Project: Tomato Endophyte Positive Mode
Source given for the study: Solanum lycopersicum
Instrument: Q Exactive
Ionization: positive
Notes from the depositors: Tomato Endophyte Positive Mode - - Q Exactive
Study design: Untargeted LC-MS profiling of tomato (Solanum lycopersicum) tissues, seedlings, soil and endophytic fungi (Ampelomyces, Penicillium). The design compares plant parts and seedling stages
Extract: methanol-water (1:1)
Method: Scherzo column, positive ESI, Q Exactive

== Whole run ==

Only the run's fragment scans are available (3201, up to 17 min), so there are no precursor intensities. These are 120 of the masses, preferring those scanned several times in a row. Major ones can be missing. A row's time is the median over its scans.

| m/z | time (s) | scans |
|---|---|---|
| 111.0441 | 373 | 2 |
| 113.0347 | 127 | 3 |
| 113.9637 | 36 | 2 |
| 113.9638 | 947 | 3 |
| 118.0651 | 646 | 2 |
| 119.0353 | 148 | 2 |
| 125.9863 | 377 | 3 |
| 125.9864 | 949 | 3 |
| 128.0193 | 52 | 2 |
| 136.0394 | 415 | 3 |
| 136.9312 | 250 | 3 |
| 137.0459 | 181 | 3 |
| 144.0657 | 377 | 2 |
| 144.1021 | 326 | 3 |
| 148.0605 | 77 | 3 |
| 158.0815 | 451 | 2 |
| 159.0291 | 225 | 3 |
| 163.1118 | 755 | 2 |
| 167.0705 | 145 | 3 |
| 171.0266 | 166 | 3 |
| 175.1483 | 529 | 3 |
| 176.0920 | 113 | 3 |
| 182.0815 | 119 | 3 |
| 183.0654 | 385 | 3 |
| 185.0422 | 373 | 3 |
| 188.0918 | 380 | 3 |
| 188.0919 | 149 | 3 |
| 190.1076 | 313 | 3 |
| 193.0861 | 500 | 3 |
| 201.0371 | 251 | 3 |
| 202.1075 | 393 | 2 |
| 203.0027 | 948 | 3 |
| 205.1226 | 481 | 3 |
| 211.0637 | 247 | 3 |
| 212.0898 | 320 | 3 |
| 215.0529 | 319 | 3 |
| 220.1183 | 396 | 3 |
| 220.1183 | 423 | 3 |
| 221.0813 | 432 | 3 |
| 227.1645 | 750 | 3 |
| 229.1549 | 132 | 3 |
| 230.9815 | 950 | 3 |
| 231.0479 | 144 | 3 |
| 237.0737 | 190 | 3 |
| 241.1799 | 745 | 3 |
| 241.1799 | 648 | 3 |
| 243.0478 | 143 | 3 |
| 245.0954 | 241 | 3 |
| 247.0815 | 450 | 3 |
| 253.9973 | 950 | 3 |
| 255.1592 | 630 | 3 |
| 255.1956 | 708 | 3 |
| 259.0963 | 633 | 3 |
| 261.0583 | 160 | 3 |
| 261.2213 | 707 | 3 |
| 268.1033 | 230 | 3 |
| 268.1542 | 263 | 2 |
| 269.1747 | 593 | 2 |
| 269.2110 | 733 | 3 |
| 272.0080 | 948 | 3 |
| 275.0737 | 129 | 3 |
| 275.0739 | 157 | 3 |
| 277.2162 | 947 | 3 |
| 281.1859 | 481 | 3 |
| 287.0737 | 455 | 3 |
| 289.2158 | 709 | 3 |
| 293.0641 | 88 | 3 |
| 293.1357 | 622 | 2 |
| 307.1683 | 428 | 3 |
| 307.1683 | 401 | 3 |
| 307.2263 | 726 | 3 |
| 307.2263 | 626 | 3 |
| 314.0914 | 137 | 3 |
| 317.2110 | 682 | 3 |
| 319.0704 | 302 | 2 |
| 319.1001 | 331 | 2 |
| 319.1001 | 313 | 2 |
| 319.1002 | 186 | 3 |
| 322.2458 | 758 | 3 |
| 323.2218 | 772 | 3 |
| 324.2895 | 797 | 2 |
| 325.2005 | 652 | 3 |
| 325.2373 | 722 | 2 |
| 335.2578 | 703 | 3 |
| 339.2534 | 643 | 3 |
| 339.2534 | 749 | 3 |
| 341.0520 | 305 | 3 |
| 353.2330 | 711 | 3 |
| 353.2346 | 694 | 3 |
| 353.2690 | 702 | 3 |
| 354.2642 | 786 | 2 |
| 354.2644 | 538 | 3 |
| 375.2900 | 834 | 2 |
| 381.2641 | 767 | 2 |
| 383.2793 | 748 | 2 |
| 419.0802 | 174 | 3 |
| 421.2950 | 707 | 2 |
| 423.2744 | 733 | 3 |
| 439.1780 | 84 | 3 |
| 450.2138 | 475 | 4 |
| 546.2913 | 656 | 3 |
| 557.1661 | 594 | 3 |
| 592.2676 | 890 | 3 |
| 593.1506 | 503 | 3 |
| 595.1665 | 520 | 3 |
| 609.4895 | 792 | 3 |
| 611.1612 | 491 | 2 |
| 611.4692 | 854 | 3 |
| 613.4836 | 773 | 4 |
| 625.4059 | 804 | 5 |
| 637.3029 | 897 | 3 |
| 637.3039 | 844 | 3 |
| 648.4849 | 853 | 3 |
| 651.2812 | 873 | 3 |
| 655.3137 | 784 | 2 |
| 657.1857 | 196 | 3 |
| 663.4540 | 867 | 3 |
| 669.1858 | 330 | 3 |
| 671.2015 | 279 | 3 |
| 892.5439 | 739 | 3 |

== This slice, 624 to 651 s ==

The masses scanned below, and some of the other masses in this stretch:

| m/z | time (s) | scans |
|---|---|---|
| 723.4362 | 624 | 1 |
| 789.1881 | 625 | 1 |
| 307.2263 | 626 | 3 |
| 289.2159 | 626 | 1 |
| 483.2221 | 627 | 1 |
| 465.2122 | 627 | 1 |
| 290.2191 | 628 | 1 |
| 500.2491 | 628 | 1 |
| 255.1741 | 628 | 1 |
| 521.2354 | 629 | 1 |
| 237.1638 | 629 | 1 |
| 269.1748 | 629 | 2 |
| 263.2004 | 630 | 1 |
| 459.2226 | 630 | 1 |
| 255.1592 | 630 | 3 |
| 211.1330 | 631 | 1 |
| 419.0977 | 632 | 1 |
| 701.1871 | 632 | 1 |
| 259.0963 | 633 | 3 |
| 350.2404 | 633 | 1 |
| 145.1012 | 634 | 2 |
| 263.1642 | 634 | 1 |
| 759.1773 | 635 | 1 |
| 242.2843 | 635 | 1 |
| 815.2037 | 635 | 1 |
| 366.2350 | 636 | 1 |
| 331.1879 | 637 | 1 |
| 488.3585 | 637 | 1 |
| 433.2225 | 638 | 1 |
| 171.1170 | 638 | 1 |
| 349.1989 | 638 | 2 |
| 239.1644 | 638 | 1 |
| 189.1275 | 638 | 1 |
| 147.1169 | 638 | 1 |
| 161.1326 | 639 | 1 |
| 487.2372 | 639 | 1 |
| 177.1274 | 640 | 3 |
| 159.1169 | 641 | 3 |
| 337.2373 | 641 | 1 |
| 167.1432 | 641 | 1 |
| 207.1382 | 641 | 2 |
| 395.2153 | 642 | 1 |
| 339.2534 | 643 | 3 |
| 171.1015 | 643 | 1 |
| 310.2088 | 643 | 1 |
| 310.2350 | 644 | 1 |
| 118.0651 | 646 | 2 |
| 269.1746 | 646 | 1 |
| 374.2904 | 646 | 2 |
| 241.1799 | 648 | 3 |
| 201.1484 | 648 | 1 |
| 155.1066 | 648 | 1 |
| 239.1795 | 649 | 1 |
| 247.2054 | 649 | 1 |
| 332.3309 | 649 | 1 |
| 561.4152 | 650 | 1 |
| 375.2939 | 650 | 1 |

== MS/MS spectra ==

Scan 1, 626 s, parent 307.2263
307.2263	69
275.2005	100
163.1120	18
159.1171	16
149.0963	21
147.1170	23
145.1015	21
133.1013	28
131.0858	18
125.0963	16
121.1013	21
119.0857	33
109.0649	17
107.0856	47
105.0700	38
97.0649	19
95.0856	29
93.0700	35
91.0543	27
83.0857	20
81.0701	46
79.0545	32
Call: Ion formula C19H31O3+; adduct and structure open. Confidence 1.00.
Peak formulas, by exact mass: 307.2263 = precursor; 275.2005 = C18H27O2+; 163.1120 = C11H15O+; 159.1171 = C12H15+; 149.0963 = C10H13O+; 147.1170 = C11H15+; 145.1015 = C11H13+; 133.1013 = C10H13+; 131.0858 = C10H11+; 125.0963 = C8H13O+; 119.0857 = C9H11+; 109.0649 = C7H9O+; 107.0856 = C8H11+; 105.0700 = C8H9+; 97.0649 = C6H9O+; 95.0856 = C7H11+; 93.0700 = C7H9+; 91.0543 = C7H7+; 83.0857 = C6H11+; 81.0701 = C6H9+; 79.0545 = C6H7+

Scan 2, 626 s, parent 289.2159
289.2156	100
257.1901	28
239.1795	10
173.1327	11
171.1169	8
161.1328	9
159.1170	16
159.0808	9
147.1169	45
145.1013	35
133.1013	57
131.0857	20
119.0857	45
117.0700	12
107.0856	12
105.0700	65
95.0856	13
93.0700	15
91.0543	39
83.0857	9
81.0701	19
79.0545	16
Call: Ion formula C19H29O2+; adduct and structure open. Confidence 1.00.
Peak formulas, by exact mass: 289.2156 = precursor; 257.1901 = C18H25O+; 239.1795 = C18H23+; 173.1327 = C13H17+; 171.1169 = C13H15+; 161.1328 = C12H17+; 159.1170 = C12H15+; 159.0808 = C11H11O+; 147.1169 = C11H15+; 145.1013 = C11H13+; 133.1013 = C10H13+; 131.0857 = C10H11+; 119.0857 = C9H11+; 117.0700 = C9H9+; 107.0856 = C8H11+; 105.0700 = C8H9+; 95.0856 = C7H11+; 93.0700 = C7H9+; 91.0543 = C7H7+; 83.0857 = C6H11+; 81.0701 = C6H9+; 79.0545 = C6H7+

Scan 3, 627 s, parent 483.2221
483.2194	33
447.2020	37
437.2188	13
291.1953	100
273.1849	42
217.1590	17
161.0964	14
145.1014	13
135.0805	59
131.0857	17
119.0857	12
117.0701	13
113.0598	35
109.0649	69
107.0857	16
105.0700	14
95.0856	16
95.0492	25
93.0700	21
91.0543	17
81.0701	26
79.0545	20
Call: Ion formula C24H35O10+; adduct and structure open. Confidence 0.98.
Peak formulas, by exact mass: 483.2194 = precursor; 447.2020 = C24H31O8+; 437.2188 = C23H33O8+; 291.1953 = C18H27O3+; 273.1849 = C18H25O2+; 217.1590 = C15H21O+; 161.0964 = C11H13O+; 145.1014 = C11H13+; 135.0805 = C9H11O+; 131.0857 = C10H11+; 119.0857 = C9H11+; 117.0701 = C9H9+; 113.0598 = C6H9O2+; 109.0649 = C7H9O+; 107.0857 = C8H11+; 105.0700 = C8H9+; 95.0856 = C7H11+; 95.0492 = C6H7O+; 93.0700 = C7H9+; 91.0543 = C7H7+; 81.0701 = C6H9+; 79.0545 = C6H7+

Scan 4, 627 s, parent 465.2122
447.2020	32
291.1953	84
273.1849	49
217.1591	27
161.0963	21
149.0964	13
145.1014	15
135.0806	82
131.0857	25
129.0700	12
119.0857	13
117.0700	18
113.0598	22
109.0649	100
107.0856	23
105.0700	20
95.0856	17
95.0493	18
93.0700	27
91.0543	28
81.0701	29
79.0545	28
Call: Ion formula C24H33O9+; adduct and structure open. Confidence 0.97.
Peak formulas, by exact mass: 447.2020 = C24H31O8+; 291.1953 = C18H27O3+; 273.1849 = C18H25O2+; 217.1591 = C15H21O+; 161.0963 = C11H13O+; 149.0964 = C10H13O+; 145.1014 = C11H13+; 135.0806 = C9H11O+; 131.0857 = C10H11+; 129.0700 = C10H9+; 119.0857 = C9H11+; 117.0700 = C9H9+; 113.0598 = C6H9O2+; 109.0649 = C7H9O+; 107.0856 = C8H11+; 105.0700 = C8H9+; 95.0856 = C7H11+; 95.0493 = C6H7O+; 93.0700 = C7H9+; 91.0543 = C7H7+; 81.0701 = C6H9+; 79.0545 = C6H7+

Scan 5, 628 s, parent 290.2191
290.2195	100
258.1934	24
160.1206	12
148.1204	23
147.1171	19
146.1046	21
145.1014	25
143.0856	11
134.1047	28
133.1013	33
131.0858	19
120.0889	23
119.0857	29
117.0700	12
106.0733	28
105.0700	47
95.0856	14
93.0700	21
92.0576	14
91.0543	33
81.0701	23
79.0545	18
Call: Tentative composition C19H29O2+. The selected precursor is its M+1 isotope peak. Confidence 0.75.

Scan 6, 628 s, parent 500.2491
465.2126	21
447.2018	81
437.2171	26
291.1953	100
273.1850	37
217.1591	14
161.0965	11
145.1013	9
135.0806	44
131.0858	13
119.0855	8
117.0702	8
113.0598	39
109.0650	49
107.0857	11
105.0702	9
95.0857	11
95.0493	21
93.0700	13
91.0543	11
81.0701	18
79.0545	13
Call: Likely formula C24H34O10 ([M+NH4]+, ion C24H38NO10+). Confidence 0.99.
Peak formulas, by exact mass: 465.2126 = C24H33O9+; 447.2018 = C24H31O8+; 437.2171 = C23H33O8+; 291.1953 = C18H27O3+; 273.1850 = C18H25O2+; 217.1591 = C15H21O+; 161.0965 = C11H13O+; 145.1013 = C11H13+; 135.0806 = C9H11O+; 131.0858 = C10H11+; 119.0855 = C9H11+; 117.0702 = C9H9+; 113.0598 = C6H9O2+; 109.0650 = C7H9O+; 107.0857 = C8H11+; 105.0702 = C8H9+; 95.0857 = C7H11+; 95.0493 = C6H7O+; 93.0700 = C7H9+; 91.0543 = C7H7+; 81.0701 = C6H9+; 79.0545 = C6H7+

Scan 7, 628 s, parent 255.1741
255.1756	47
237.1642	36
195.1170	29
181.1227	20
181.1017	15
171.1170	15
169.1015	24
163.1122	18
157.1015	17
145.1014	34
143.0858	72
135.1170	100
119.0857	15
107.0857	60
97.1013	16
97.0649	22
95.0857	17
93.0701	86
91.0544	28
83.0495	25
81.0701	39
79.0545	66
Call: Ion formula C18H23O+; adduct and structure open. Confidence 1.00.
Peak formulas, by exact mass: 255.1756 = precursor; 237.1642 = C18H21+; 195.1170 = C15H15+; 181.1017 = C14H13+; 171.1170 = C13H15+; 169.1015 = C13H13+; 163.1122 = C11H15O+; 157.1015 = C12H13+; 145.1014 = C11H13+; 143.0858 = C11H11+; 135.1170 = C10H15+; 119.0857 = C9H11+; 107.0857 = C8H11+; 97.1013 = C7H13+; 97.0649 = C6H9O+; 95.0857 = C7H11+; 93.0701 = C7H9+; 91.0544 = C7H7+; 83.0495 = C5H7O+; 81.0701 = C6H9+; 79.0545 = C6H7+

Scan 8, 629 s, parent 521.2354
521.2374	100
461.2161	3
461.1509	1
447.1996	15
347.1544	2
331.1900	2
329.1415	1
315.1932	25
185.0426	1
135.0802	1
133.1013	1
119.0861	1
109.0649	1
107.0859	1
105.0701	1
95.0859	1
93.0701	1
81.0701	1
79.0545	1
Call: Likely formula C25H38O10 ([M+Na]+, ion C25H38NaO10+). Confidence 0.98.
Peak formulas, by exact mass: 521.2374 = precursor; 461.2161 = C23H34NaO8+; 447.1996 = C22H32NaO8+; 331.1900 = C20H27O4+; 315.1932 = C18H28NaO3+; 109.0649 = C7H9O+
Candidates for C25H38O10 [M+Na]+, with the chance of each: Asebotoxin VII, CCC(=O)OC1C2CCC3(O)C(C)(O)C4C5OC5C(C)(C)C4(O)C(O)C(OC(C)=O)C13CC2(C)O, p=7%; CCC(=O)OC1C2CCC3(O)C(C)(O)C4C5OC5C(C)(C)C4(O)C(OC(C)=O)C(O)C13CC2(C)O, p=4%; something else, p=89%

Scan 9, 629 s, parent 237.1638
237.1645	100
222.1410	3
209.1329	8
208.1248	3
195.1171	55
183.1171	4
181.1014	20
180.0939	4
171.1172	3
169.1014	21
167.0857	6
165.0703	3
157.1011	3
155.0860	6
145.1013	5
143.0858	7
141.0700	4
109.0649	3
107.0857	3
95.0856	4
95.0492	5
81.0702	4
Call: Ion formula C18H21+; adduct and structure open. Confidence 1.00.
Peak formulas, by exact mass: 237.1645 = precursor; 209.1329 = C16H17+; 195.1171 = C15H15+; 183.1171 = C14H15+; 181.1014 = C14H13+; 171.1172 = C13H15+; 169.1014 = C13H13+; 167.0857 = C13H11+; 165.0703 = C13H9+; 157.1011 = C12H13+; 155.0860 = C12H11+; 145.1013 = C11H13+; 143.0858 = C11H11+; 141.0700 = C11H9+; 107.0857 = C8H11+; 95.0856 = C7H11+; 81.0702 = C6H9+

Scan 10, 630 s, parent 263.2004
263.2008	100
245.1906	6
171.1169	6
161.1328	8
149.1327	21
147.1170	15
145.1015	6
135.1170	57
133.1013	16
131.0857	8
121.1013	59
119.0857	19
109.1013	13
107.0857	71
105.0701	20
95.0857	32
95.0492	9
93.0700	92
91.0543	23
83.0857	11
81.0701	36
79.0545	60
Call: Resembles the [M+H-H2O]+ spectrum of FA 18:3;O (m/z 277.2162); the precursor differs by -CH2. (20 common, 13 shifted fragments) That gives C17H27O2+. Treat the relationship as a lead only.
Peak formulas, by exact mass: 263.2008 = precursor; 245.1906 = C17H25O+; 161.1328 = C12H17+; 149.1327 = C11H17+; 147.1170 = C11H15+; 145.1015 = C11H13+; 135.1170 = C10H15+; 133.1013 = C10H13+; 131.0857 = C10H11+; 119.0857 = C9H11+; 109.1013 = C8H13+; 107.0857 = C8H11+; 105.0701 = C8H9+; 95.0857 = C7H11+; 95.0492 = C6H7O+; 93.0700 = C7H9+; 91.0543 = C7H7+; 83.0857 = C6H11+; 81.0701 = C6H9+; 79.0545 = C6H7+

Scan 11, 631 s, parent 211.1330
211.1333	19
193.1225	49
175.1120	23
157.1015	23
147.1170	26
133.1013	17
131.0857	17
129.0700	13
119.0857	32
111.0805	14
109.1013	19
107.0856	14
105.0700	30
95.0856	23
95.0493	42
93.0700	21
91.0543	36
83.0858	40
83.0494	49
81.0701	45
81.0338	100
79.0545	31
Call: Level 3: related to the [M+H-H2O]+ ion of Brassylic acid, O=C(O)CCCCCCCCCCCC(=O)O, with -CH4 (-16.0313 Da). (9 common, 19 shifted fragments) That gives C12H19O3+. The link is tentative.
Peak formulas, by exact mass: 211.1333 = precursor; 193.1225 = C12H17O2+; 175.1120 = C12H15O+; 157.1015 = C12H13+; 147.1170 = C11H15+; 133.1013 = C10H13+; 131.0857 = C10H11+; 129.0700 = C10H9+; 119.0857 = C9H11+; 111.0805 = C7H11O+; 109.1013 = C8H13+; 107.0856 = C8H11+; 105.0700 = C8H9+; 95.0856 = C7H11+; 95.0493 = C6H7O+; 93.0700 = C7H9+; 91.0543 = C7H7+; 83.0858 = C6H11+; 83.0494 = C5H7O+; 81.0701 = C6H9+; 81.0338 = C5H5O+; 79.0545 = C6H7+

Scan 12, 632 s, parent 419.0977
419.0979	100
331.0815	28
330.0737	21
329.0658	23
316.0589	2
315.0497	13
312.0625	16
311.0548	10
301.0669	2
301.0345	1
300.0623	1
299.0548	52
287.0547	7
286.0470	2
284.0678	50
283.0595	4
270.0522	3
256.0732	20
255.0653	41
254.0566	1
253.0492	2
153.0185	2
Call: Ion formula C20H19O10+; adduct and structure open. Confidence 0.95.
Peak formulas, by exact mass: 419.0979 = precursor; 331.0815 = C17H15O7+; 330.0737 = C17H14O7+•; 329.0658 = C17H13O7+; 315.0497 = C16H11O7+; 312.0625 = C17H12O6+•; 311.0548 = C17H11O6+; 299.0548 = C16H11O6+; 287.0547 = C15H11O6+; 284.0678 = C16H12O5+•; 283.0595 = C16H11O5+; 256.0732 = C15H12O4+•; 255.0653 = C15H11O4+

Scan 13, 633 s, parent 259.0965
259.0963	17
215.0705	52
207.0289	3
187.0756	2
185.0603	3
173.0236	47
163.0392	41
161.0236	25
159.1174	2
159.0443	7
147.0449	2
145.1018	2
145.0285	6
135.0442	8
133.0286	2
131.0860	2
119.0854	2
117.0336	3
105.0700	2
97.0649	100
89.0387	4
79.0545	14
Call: Ion formula C15H15O4+; adduct and structure open. Confidence 0.99.
Peak formulas, by exact mass: 259.0963 = precursor; 215.0705 = C13H11O3+; 163.0392 = C9H7O3+; 161.0236 = C9H5O3+; 159.0443 = C10H7O2+; 145.0285 = C9H5O2+; 135.0442 = C8H7O2+; 97.0649 = C6H9O+; 79.0545 = C6H7+

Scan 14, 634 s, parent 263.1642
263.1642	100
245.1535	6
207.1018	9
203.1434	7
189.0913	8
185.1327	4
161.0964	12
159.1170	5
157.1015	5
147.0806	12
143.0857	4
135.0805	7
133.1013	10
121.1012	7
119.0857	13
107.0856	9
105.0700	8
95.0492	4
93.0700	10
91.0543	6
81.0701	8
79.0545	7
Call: Ion formula C16H23O3+; adduct and structure open. Confidence 1.00.
Peak formulas, by exact mass: 263.1642 = precursor; 245.1535 = C16H21O2+; 207.1018 = C12H15O3+; 203.1434 = C14H19O+; 189.0913 = C12H13O2+; 185.1327 = C14H17+; 161.0964 = C11H13O+; 159.1170 = C12H15+; 157.1015 = C12H13+; 147.0806 = C10H11O+; 143.0857 = C11H11+; 135.0805 = C9H11O+; 133.1013 = C10H13+; 119.0857 = C9H11+; 107.0856 = C8H11+; 105.0700 = C8H9+; 95.0492 = C6H7O+; 93.0700 = C7H9+; 91.0543 = C7H7+; 81.0701 = C6H9+; 79.0545 = C6H7+

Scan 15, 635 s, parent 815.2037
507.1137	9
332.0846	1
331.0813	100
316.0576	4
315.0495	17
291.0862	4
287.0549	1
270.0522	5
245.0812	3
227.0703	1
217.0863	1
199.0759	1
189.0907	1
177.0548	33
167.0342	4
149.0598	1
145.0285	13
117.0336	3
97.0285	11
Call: [M+H]+ of C38H38O20; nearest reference COc1cc(-c2cc(=O)c3c(O)cc(OC4OC(C(=O)O)C(O)C(O)C4OC4OC(COC(=O)C=Cc5ccc(O)cc5)C(O)C(O)C4O)cc3o2)cc(OC)c1O, or a close isomer.
Peak formulas, by exact mass: 507.1137 = C23H23O13+; 331.0813 = C17H15O7+; 315.0495 = C16H11O7+; 291.0862 = C15H15O6+; 177.0548 = C10H9O3+

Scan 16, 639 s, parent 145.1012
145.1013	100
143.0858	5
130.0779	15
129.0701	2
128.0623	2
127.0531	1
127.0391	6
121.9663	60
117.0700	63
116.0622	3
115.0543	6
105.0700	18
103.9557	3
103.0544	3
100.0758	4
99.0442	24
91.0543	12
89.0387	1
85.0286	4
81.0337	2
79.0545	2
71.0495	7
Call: Ion formula C11H13+; adduct and structure open. Confidence 1.00.
Peak formulas, by exact mass: 145.1013 = precursor; 130.0779 = C10H10+•; 117.0700 = C9H9+; 115.0543 = C9H7+; 105.0700 = C8H9+; 103.0544 = C8H7+; 91.0543 = C7H7+

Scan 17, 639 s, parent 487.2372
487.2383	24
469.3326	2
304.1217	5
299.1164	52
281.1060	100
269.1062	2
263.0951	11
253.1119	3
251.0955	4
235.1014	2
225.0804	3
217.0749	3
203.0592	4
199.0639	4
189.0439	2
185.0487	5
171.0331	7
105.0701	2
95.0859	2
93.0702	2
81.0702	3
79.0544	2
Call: Tentative formulas, best first: C25H35N4O4S+, score 0.11. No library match.

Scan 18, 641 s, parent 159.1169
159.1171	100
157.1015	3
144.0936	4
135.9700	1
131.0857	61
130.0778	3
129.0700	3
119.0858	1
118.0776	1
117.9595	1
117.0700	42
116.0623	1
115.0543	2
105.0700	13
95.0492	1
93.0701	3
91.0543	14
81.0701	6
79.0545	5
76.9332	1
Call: Ion formula C12H15+; adduct and structure open. Confidence 1.00.
Peak formulas, by exact mass: 159.1171 = precursor; 131.0857 = C10H11+; 129.0700 = C10H9+; 117.0700 = C9H9+; 105.0700 = C8H9+; 93.0701 = C7H9+; 91.0543 = C7H7+; 81.0701 = C6H9+; 79.0545 = C6H7+

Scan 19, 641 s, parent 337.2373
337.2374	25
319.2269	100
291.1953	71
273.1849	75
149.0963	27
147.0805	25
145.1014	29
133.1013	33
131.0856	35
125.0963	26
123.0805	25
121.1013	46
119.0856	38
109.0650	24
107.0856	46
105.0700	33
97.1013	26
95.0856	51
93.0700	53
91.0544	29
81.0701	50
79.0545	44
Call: Ion formula C20H33O4+; adduct and structure open. Confidence 1.00.
Peak formulas, by exact mass: 337.2374 = precursor; 319.2269 = C20H31O3+; 291.1953 = C18H27O3+; 273.1849 = C18H25O2+; 149.0963 = C10H13O+; 147.0805 = C10H11O+; 145.1014 = C11H13+; 133.1013 = C10H13+; 131.0856 = C10H11+; 125.0963 = C8H13O+; 123.0805 = C8H11O+; 119.0856 = C9H11+; 109.0650 = C7H9O+; 107.0856 = C8H11+; 105.0700 = C8H9+; 97.1013 = C7H13+; 95.0856 = C7H11+; 93.0700 = C7H9+; 91.0544 = C7H7+; 81.0701 = C6H9+; 79.0545 = C6H7+

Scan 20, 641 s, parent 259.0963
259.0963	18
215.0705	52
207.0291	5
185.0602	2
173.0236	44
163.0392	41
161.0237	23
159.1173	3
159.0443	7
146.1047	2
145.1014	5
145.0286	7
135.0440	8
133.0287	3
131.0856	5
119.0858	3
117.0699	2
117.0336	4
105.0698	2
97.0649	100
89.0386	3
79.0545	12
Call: Ion formula C15H15O4+; adduct and structure open. Confidence 0.99.
Peak formulas, by exact mass: 259.0963 = precursor; 215.0705 = C13H11O3+; 163.0392 = C9H7O3+; 161.0237 = C9H5O3+; 159.0443 = C10H7O2+; 145.1014 = C11H13+; 145.0286 = C9H5O2+; 135.0440 = C8H7O2+; 131.0856 = C10H11+; 97.0649 = C6H9O+; 79.0545 = C6H7+

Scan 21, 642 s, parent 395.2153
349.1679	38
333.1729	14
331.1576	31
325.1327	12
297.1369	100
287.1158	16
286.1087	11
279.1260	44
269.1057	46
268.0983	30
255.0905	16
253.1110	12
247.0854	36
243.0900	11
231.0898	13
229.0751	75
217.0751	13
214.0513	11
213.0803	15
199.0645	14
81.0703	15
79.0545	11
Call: Low-mass fragments fit 81.0703 C6H9+, 79.0545 C6H7+. No formula scored well. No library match.

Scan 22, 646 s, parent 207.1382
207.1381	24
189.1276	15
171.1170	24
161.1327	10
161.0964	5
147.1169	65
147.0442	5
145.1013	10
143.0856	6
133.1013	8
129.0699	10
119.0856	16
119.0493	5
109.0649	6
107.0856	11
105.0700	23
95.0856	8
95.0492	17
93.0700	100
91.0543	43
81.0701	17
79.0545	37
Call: Ion formula C13H19O2+; adduct and structure open. Confidence 1.00.
Peak formulas, by exact mass: 207.1381 = precursor; 189.1276 = C13H17O+; 171.1170 = C13H15+; 161.1327 = C12H17+; 161.0964 = C11H13O+; 147.1169 = C11H15+; 145.1013 = C11H13+; 143.0856 = C11H11+; 133.1013 = C10H13+; 129.0699 = C10H9+; 119.0856 = C9H11+; 119.0493 = C8H7O+; 109.0649 = C7H9O+; 107.0856 = C8H11+; 105.0700 = C8H9+; 95.0856 = C7H11+; 95.0492 = C6H7O+; 93.0700 = C7H9+; 91.0543 = C7H7+; 81.0701 = C6H9+; 79.0545 = C6H7+

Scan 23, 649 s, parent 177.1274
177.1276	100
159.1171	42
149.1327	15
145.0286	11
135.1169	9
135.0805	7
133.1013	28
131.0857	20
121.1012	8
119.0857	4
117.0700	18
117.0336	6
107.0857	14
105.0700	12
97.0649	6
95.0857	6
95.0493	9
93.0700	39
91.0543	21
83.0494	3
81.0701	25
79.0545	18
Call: Ion formula C12H17O+; adduct and structure open. Confidence 1.00.
Peak formulas, by exact mass: 177.1276 = precursor; 159.1171 = C12H15+; 149.1327 = C11H17+; 135.1169 = C10H15+; 135.0805 = C9H11O+; 133.1013 = C10H13+; 131.0857 = C10H11+; 119.0857 = C9H11+; 117.0700 = C9H9+; 107.0857 = C8H11+; 105.0700 = C8H9+; 97.0649 = C6H9O+; 95.0857 = C7H11+; 95.0493 = C6H7O+; 93.0700 = C7H9+; 91.0543 = C7H7+; 83.0494 = C5H7O+; 81.0701 = C6H9+; 79.0545 = C6H7+

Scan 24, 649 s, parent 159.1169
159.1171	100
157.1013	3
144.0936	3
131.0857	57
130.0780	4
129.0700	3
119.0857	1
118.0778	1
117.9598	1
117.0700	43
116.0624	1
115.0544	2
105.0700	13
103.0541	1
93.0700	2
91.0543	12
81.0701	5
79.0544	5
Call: Ion formula C12H15+; adduct and structure open. Confidence 1.00.
Peak formulas, by exact mass: 159.1171 = precursor; 131.0857 = C10H11+; 129.0700 = C10H9+; 117.0700 = C9H9+; 105.0700 = C8H9+; 93.0700 = C7H9+; 91.0543 = C7H7+; 81.0701 = C6H9+; 79.0544 = C6H7+

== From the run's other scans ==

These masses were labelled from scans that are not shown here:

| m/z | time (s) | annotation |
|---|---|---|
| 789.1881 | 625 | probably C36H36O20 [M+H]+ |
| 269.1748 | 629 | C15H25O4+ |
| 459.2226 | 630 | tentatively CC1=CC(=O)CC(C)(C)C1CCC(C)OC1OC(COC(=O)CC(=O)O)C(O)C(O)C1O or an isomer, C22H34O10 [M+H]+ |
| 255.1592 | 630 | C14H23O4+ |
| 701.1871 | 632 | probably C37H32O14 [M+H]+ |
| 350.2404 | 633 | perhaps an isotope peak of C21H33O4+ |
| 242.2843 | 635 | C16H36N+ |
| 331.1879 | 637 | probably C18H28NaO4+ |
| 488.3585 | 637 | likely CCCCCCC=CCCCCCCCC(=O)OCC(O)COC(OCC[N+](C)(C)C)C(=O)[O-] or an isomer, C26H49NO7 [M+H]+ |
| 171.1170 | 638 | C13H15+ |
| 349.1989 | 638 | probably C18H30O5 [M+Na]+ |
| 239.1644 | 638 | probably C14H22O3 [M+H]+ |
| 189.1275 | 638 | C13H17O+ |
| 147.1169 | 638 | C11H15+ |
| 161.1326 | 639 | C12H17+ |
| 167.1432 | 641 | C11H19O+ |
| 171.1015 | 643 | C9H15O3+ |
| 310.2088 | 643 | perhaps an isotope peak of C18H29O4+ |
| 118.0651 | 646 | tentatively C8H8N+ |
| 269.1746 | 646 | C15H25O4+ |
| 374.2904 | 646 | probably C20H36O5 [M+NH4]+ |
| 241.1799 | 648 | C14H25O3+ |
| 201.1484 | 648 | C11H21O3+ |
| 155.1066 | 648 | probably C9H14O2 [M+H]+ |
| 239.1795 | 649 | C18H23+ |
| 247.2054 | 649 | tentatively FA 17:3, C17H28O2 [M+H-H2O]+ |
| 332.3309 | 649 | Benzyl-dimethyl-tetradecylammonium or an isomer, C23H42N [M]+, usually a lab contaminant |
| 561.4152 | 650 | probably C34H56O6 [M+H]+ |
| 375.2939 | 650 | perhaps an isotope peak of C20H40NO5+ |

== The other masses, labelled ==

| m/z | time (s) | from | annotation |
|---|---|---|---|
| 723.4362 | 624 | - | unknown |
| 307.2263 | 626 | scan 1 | C19H31O3+ |
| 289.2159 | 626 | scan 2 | C19H29O2+ |
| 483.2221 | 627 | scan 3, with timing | probably [M+H]+ of the molecule that gives 500.2491 (C24H34O10) |
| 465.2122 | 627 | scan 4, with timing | probably [M+H-H2O]+ of the molecule that gives 500.2491 (C24H34O10) |
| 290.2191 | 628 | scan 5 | perhaps an isotope peak of C19H29O2+ |
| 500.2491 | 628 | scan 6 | probably C24H34O10 [M+NH4]+ |
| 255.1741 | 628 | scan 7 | C18H23O+ |
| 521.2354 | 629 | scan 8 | probably C25H38O10 [M+Na]+ |
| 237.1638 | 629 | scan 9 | C18H21+ |
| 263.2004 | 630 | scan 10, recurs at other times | C17H27O2+ (perhaps background, or a peak's tail) |
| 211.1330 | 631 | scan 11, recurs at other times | C12H19O3+ (perhaps background, or a peak's tail) |
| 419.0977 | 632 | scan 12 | C20H19O10+ |
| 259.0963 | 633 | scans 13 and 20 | C15H15O4+ |
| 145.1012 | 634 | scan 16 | C11H13+ |
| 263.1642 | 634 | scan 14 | C16H23O3+ |
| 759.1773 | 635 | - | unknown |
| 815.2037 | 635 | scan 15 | tentatively COc1cc(-c2cc(=O)c3c(O)cc(OC4OC(C(=O)O)C(O)C(O)C4OC4OC(COC(=O)C=Cc5ccc(O)cc5)C(O)C(O)C4O)cc3o2)cc(OC)c1O or an isomer, C38H38O20 [M+H]+ |
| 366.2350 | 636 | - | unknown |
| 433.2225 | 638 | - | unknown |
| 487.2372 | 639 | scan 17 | unknown |
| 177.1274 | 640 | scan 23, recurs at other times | C12H17O+ (perhaps background, or a peak's tail) |
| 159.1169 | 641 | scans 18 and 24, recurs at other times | C12H15+ (perhaps background, or a peak's tail) |
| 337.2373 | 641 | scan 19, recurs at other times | C20H33O4+ (perhaps background, or a peak's tail) |
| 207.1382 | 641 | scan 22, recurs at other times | C13H19O2+ (perhaps background, or a peak's tail) |
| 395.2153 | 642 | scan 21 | unknown |
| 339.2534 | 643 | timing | probably [M+H-H2O]+ of the molecule that gives 374.2904 (C20H36O5) |
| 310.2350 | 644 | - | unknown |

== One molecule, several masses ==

- At 628 s, 3 masses probably come from one molecule, C24H34O10: 500.2491 [M+NH4]+, 483.2221 [M+H]+ and 465.2122 [M+H-H2O]+.
- At 646 s, 2 masses probably come from one molecule, C20H36O5: 374.2904 [M+NH4]+ and 339.2534 [M+H-H2O]+.